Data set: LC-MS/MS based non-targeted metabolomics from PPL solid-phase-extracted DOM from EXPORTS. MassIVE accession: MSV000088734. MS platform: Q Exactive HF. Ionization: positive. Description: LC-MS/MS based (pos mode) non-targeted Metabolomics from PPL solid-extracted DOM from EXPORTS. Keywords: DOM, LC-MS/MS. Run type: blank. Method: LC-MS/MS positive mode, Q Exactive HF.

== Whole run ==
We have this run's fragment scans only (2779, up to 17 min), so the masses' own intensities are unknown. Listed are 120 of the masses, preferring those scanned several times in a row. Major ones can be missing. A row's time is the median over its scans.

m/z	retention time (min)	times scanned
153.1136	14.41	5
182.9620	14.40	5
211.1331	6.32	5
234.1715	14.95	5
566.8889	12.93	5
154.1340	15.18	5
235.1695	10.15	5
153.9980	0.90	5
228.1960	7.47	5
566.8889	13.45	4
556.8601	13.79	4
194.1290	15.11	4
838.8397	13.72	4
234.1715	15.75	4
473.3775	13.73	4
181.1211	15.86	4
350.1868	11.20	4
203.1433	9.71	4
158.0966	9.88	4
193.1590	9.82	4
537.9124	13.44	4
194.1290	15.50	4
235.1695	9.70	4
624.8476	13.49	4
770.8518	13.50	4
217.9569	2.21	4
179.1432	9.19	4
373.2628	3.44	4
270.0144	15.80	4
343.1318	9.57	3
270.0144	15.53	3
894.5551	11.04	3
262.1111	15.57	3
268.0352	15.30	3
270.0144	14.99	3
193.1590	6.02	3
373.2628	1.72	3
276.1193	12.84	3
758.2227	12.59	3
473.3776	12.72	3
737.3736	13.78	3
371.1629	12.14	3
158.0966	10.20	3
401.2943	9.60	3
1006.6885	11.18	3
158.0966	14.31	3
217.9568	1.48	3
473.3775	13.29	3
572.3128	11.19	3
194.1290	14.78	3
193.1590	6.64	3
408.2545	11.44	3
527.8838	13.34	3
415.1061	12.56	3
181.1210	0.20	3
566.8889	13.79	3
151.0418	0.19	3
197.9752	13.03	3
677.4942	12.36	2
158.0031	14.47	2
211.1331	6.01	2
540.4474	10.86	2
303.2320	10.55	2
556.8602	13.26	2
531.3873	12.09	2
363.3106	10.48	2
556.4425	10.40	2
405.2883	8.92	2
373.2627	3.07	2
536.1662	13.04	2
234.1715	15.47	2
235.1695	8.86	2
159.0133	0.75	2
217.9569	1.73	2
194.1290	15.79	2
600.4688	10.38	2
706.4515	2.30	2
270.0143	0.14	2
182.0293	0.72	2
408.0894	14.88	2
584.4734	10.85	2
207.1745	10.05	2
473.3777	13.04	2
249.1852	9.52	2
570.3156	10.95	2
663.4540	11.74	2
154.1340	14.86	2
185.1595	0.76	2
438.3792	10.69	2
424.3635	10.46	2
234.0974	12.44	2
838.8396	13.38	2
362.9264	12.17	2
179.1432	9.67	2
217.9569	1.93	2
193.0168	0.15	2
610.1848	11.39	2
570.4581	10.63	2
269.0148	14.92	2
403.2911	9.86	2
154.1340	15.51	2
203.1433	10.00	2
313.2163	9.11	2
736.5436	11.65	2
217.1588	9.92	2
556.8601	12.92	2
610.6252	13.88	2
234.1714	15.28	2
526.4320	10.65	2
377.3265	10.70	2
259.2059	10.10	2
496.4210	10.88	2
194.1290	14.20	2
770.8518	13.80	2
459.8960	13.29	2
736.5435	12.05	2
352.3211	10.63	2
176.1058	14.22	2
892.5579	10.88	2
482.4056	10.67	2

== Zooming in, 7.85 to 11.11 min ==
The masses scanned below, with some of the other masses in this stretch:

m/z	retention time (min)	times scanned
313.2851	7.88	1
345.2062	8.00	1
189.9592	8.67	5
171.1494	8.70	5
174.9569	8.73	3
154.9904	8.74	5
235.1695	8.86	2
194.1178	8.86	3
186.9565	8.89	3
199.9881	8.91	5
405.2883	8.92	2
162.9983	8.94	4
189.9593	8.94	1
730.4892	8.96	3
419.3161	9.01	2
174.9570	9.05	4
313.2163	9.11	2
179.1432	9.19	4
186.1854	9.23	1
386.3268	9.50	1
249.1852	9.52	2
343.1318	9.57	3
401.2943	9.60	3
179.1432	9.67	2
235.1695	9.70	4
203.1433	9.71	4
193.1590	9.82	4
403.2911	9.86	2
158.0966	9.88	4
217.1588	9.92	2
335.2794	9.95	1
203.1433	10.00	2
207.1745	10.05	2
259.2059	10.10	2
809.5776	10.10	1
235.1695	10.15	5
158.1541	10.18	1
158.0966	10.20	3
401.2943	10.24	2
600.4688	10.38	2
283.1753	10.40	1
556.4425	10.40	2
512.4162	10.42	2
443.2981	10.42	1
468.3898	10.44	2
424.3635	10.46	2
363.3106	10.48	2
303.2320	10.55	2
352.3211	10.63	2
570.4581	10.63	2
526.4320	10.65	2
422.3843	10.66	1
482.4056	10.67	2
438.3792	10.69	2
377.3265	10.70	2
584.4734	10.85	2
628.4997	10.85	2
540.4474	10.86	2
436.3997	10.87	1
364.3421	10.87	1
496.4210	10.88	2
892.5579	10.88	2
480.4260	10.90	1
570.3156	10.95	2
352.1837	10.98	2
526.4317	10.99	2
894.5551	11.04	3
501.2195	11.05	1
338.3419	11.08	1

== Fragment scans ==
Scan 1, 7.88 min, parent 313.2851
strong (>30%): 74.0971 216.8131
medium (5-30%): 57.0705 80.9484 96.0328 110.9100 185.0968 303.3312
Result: Best ion formula, uncertain: C18H37N2O2+.
Annotated peaks:
  57.0705 C4H9+
  74.0971 C4H12N+

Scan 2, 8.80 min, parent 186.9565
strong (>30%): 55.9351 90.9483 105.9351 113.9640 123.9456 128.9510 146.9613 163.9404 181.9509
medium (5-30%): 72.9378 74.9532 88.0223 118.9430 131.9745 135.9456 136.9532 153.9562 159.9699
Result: Likely inorganic or metal-containing ion.

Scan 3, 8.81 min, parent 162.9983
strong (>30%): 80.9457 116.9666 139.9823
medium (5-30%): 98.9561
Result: Likely inorganic or metal-containing ion.

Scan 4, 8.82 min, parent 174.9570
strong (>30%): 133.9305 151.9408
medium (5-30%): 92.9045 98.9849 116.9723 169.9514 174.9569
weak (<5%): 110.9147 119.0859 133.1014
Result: Likely inorganic or metal-containing ion.

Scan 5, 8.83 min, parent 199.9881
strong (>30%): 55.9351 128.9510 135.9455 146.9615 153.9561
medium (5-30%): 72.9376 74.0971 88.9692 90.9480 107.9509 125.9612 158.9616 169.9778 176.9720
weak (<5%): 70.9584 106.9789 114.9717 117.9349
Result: Likely inorganic or metal-containing ion.

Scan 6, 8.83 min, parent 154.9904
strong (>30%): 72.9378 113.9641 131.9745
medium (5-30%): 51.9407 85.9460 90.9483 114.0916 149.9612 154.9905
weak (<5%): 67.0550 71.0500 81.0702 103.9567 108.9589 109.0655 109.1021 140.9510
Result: Likely inorganic or metal-containing ion.

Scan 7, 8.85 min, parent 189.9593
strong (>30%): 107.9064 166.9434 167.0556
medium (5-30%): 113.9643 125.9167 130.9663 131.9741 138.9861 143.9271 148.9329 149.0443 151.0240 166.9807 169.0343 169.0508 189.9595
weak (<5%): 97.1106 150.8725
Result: Likely inorganic or metal-containing ion.

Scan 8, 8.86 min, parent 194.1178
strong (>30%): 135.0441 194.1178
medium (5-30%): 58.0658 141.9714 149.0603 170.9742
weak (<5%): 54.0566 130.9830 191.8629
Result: [M]+ of C11H16NO2; best candidate, uncertain: (4-carboxyphenyl)methyl-trimethylazanium, C[N+](C)(C)Cc1ccc(C(=O)O)cc1.
Annotated peaks:
  58.0658 C3H8N+
  135.0441 C8H7O2+
  149.0603 C9H9O2+
  194.1178 C11H16NO2+ precursor
Chance of each structure for C11H16NO2 [M]+:
  (4-carboxyphenyl)methyl-trimethylazanium, C[N+](C)(C)Cc1ccc(C(=O)O)cc1 (0.56)
  (3-carboxyphenyl)methyl-trimethylazanium, C[N+](C)(C)Cc1cccc(C(=O)O)c1 (0.06)
  other (0.38)

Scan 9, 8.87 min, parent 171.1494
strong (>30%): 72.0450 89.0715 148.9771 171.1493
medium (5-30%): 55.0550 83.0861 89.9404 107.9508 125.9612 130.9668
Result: Likely formula C9H18N2O ([M+H]+, ion C9H19N2O+).
Annotated peaks:
  55.0550 C4H7+
  72.0450 C3H6NO+
  83.0861 C6H11+
  89.0715 C3H9N2O+
  171.1493 C9H19N2O+ precursor
Chance of each structure for C9H18N2O [M+H]+:
  3-Cyclohexyl-1,1-dimethylurea, CN(C)C(=O)NC1CCCCC1 (0.49)
  other (0.51)

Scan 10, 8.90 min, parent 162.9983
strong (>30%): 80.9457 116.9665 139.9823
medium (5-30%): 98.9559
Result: Likely inorganic or metal-containing ion.

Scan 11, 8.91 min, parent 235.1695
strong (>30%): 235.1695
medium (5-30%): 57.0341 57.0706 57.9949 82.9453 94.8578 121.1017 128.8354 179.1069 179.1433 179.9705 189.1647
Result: Likely formula C15H22O2 ([M+H]+, ion C15H23O2+).
Annotated peaks:
  57.0341 C3H5O+
  57.0706 C4H9+
  121.1017 C9H13+
  179.1069 C11H15O2+
  179.1433 C12H19O+
  189.1647 C14H21+
  235.1695 C15H23O2+ precursor

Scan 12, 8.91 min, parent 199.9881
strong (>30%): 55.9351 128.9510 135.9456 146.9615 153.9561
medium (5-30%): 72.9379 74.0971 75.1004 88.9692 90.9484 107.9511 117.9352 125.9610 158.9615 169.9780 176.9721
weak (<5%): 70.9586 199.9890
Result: Likely inorganic or metal-containing ion.

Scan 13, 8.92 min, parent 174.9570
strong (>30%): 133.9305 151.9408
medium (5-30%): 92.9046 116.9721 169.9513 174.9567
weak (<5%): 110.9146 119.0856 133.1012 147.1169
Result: Likely inorganic or metal-containing ion.

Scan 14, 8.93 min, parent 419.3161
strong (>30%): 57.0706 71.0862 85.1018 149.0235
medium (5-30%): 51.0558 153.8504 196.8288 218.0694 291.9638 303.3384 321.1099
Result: Likely formula C26H42O4 ([M+H]+, ion C26H43O4+). Likely class: Benzene and substituted derivatives.
Annotated peaks:
  57.0706 C4H9+
  71.0862 C5H11+
  85.1018 C6H13+
  149.0235 C8H5O3+

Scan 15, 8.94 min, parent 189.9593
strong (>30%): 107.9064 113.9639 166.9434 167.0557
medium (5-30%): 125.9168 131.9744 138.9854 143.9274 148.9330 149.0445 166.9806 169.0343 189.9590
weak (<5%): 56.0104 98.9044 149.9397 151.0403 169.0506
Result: Likely inorganic or metal-containing ion.

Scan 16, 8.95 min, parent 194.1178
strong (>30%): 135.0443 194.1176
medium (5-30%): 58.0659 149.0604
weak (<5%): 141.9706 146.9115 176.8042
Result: [M]+ of C11H16NO2; best candidate, uncertain: (4-carboxyphenyl)methyl-trimethylazanium, C[N+](C)(C)Cc1ccc(C(=O)O)cc1.
Annotated peaks:
  58.0659 C3H8N+
  135.0443 C8H7O2+
  149.0604 C9H9O2+
  194.1176 C11H16NO2+ precursor
Chance of each structure for C11H16NO2 [M]+:
  (4-carboxyphenyl)methyl-trimethylazanium, C[N+](C)(C)Cc1ccc(C(=O)O)cc1 (0.56)
  (3-carboxyphenyl)methyl-trimethylazanium, C[N+](C)(C)Cc1cccc(C(=O)O)c1 (0.06)
  other (0.38)

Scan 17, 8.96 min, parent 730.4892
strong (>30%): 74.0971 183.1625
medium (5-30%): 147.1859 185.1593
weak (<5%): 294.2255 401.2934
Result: Small ions: 74.0971 C4H12N+. Tentative formulas, best first: C42H68NO9+, score 0.58. If right, neutral C42H67NO9, [M+H]+. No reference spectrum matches.

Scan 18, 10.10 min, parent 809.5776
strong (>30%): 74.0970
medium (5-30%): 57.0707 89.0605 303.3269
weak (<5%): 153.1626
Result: Small ions: 89.0605 C4H9O2+, 74.0970 C4H12N+. Formula: undetermined. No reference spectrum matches.

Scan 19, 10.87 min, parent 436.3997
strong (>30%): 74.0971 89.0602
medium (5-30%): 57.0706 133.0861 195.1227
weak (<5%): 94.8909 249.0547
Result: Best ion formula, uncertain: C24H54NO5+.
Annotated peaks:
  57.0706 C4H9+
  195.1227 C8H19O5+

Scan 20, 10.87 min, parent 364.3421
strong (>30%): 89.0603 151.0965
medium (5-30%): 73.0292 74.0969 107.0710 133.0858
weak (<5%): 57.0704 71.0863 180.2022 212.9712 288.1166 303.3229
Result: Likely formula C20H42O4 ([M+NH4]+, ion C20H46NO4+).
Annotated peaks:
  57.0704 C4H9+
  73.0292 C3H5O2+
  107.0710 C4H11O3+
  151.0965 C6H15O4+
Chance of each structure for C20H42O4 [M+NH4]+:
  2-[2-(2-tetradecoxyethoxy)ethoxy]ethanol, CCCCCCCCCCCCCCOCCOCCOCCO (0.51)
  2-[2-(2-tetradecan-2-yloxyethoxy)ethoxy]ethanol, CCCCCCCCCCCCC(C)OCCOCCOCCO (0.05)
  other (0.44)

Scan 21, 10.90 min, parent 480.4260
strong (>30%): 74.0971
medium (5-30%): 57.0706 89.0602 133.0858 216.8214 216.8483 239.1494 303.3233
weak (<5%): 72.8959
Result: Best ion formula, uncertain: C26H58NO6+.
Annotated peaks:
  57.0706 C4H9+
  239.1494 C10H23O6+

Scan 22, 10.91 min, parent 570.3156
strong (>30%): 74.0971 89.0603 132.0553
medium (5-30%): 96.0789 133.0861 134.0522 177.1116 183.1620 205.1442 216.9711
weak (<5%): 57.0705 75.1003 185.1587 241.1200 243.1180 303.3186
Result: Small ions: 133.0861 C6H13O3+, 89.0603 C4H9O2+, 74.0971 C4H12N+. Formula: undetermined. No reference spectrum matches.

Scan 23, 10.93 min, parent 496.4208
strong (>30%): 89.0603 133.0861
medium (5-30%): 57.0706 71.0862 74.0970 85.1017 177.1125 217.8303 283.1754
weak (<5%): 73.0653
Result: Tentatively 3,6,9,12,15,18-Hexaoxadotriacontan-1-ol, CCCCCCCCCCCCCCOCCOCCOCCOCCOCCOCCO or a related isomer (C26H54O7, [M+NH4]+). Likely class: Organooxygen compounds.
Annotated peaks:
  57.0706 C4H9+
  71.0862 C5H11+
  85.1017 C6H13+
  283.1754 C12H27O7+

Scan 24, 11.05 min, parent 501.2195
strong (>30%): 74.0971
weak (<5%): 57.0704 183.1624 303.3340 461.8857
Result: Small ions: 74.0971 C4H12N+. Tentative formulas, best first: C21H33N4O10+, score 0.09. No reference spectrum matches.

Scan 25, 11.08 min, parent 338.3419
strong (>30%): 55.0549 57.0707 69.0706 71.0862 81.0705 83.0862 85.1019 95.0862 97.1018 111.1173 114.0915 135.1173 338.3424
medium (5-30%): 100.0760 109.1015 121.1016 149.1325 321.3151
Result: Tentatively the lipid FA 22:1 amide (C22H43NO, [M+H]+).
Annotated peaks:
  55.0549 C4H7+
  57.0707 C4H9+
  69.0706 C5H9+
  71.0862 C5H11+
  81.0705 C6H9+
  83.0862 C6H11+
  85.1019 C6H13+
  95.0862 C7H11+
  97.1018 C7H13+
  100.0760 C5H10NO+
  109.1015 C8H13+
  111.1173 C8H15+
  114.0915 C6H12NO+
  121.1016 C9H13+
  135.1173 C10H15+
  149.1325 C11H17+
  338.3424 C22H44NO+ precursor

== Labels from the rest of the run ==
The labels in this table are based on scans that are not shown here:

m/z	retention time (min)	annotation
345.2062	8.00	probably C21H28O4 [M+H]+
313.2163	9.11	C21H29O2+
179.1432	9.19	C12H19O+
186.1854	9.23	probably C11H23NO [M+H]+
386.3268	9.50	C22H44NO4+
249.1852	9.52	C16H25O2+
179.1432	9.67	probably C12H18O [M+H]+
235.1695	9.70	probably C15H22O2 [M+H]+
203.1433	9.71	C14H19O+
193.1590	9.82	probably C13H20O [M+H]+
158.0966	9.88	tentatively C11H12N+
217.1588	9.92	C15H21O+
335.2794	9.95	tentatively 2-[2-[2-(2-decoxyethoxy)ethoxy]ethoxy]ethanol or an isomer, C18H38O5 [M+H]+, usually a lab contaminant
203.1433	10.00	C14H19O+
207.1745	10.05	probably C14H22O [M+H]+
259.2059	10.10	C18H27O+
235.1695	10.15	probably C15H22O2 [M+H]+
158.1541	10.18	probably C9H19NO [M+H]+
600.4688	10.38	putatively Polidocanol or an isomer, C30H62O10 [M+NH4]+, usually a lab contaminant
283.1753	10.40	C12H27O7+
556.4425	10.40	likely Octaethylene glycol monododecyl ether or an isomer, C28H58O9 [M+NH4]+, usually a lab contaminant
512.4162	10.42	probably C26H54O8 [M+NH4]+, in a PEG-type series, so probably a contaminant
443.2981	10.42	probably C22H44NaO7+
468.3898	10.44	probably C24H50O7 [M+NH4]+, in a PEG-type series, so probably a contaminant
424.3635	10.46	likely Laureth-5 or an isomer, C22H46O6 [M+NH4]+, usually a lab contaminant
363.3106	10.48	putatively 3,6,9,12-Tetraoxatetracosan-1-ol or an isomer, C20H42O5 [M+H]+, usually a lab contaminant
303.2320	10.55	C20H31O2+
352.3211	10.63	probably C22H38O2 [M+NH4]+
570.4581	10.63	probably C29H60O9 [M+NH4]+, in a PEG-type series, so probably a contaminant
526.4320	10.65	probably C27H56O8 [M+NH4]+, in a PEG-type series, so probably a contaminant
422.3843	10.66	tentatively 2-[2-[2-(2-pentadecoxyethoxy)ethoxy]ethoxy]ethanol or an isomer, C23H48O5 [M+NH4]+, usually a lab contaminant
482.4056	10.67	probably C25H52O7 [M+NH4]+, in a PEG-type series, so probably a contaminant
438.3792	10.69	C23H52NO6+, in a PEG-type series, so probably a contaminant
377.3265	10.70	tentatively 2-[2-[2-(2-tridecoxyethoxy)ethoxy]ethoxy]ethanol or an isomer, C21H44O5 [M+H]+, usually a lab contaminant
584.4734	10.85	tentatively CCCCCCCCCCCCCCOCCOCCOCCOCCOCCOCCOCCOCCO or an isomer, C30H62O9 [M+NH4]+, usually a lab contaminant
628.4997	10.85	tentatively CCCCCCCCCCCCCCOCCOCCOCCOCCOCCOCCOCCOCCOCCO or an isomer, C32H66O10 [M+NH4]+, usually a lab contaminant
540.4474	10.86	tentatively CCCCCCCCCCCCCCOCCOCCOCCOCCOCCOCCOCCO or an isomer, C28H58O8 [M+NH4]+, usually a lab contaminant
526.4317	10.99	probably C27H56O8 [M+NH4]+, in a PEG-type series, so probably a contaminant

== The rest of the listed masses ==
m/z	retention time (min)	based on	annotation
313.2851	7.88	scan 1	tentatively C18H37N2O2+
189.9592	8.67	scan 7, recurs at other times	probably an inorganic or metal-containing ion (perhaps background, or a peak's tail)
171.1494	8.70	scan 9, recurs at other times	probably C9H18N2O [M+H]+ (perhaps background, or a peak's tail)
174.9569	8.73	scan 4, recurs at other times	probably an inorganic or metal-containing ion (perhaps background, or a peak's tail)
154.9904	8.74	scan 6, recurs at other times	probably an inorganic or metal-containing ion (perhaps background, or a peak's tail)
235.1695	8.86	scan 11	probably C15H22O2 [M+H]+
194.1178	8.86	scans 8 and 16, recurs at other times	tentatively (4-carboxyphenyl)methyl-trimethylazanium, C11H16NO2 [M]+, usually a lab contaminant (perhaps background, or a peak's tail)
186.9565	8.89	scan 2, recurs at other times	probably an inorganic or metal-containing ion (perhaps background, or a peak's tail)
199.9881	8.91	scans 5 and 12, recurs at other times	probably an inorganic or metal-containing ion (perhaps background, or a peak's tail)
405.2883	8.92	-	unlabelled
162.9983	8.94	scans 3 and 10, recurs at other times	probably an inorganic or metal-containing ion (perhaps background, or a peak's tail)
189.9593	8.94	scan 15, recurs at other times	probably an inorganic or metal-containing ion (perhaps background, or a peak's tail)
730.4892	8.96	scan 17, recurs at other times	unlabelled (perhaps background, or a peak's tail)
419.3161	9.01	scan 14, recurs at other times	probably C26H42O4 [M+H]+ (perhaps background, or a peak's tail)
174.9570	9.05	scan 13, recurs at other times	probably an inorganic or metal-containing ion (perhaps background, or a peak's tail)
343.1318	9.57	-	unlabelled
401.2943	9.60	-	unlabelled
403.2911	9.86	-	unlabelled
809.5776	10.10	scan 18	unlabelled
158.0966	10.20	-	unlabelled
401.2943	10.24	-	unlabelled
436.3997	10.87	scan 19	tentatively C24H54NO5+
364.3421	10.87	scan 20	probably C20H42O4 [M+NH4]+
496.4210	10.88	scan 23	tentatively 3,6,9,12,15,18-Hexaoxadotriacontan-1-ol or an isomer, C26H54O7 [M+NH4]+, usually a lab contaminant
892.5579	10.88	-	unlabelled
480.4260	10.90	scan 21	tentatively C26H58NO6+
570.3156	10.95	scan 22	unlabelled
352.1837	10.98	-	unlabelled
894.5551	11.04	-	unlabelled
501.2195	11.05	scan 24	unlabelled
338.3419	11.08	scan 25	tentatively FA 22:1 amide, C22H43NO [M+H]+, usually a lab contaminant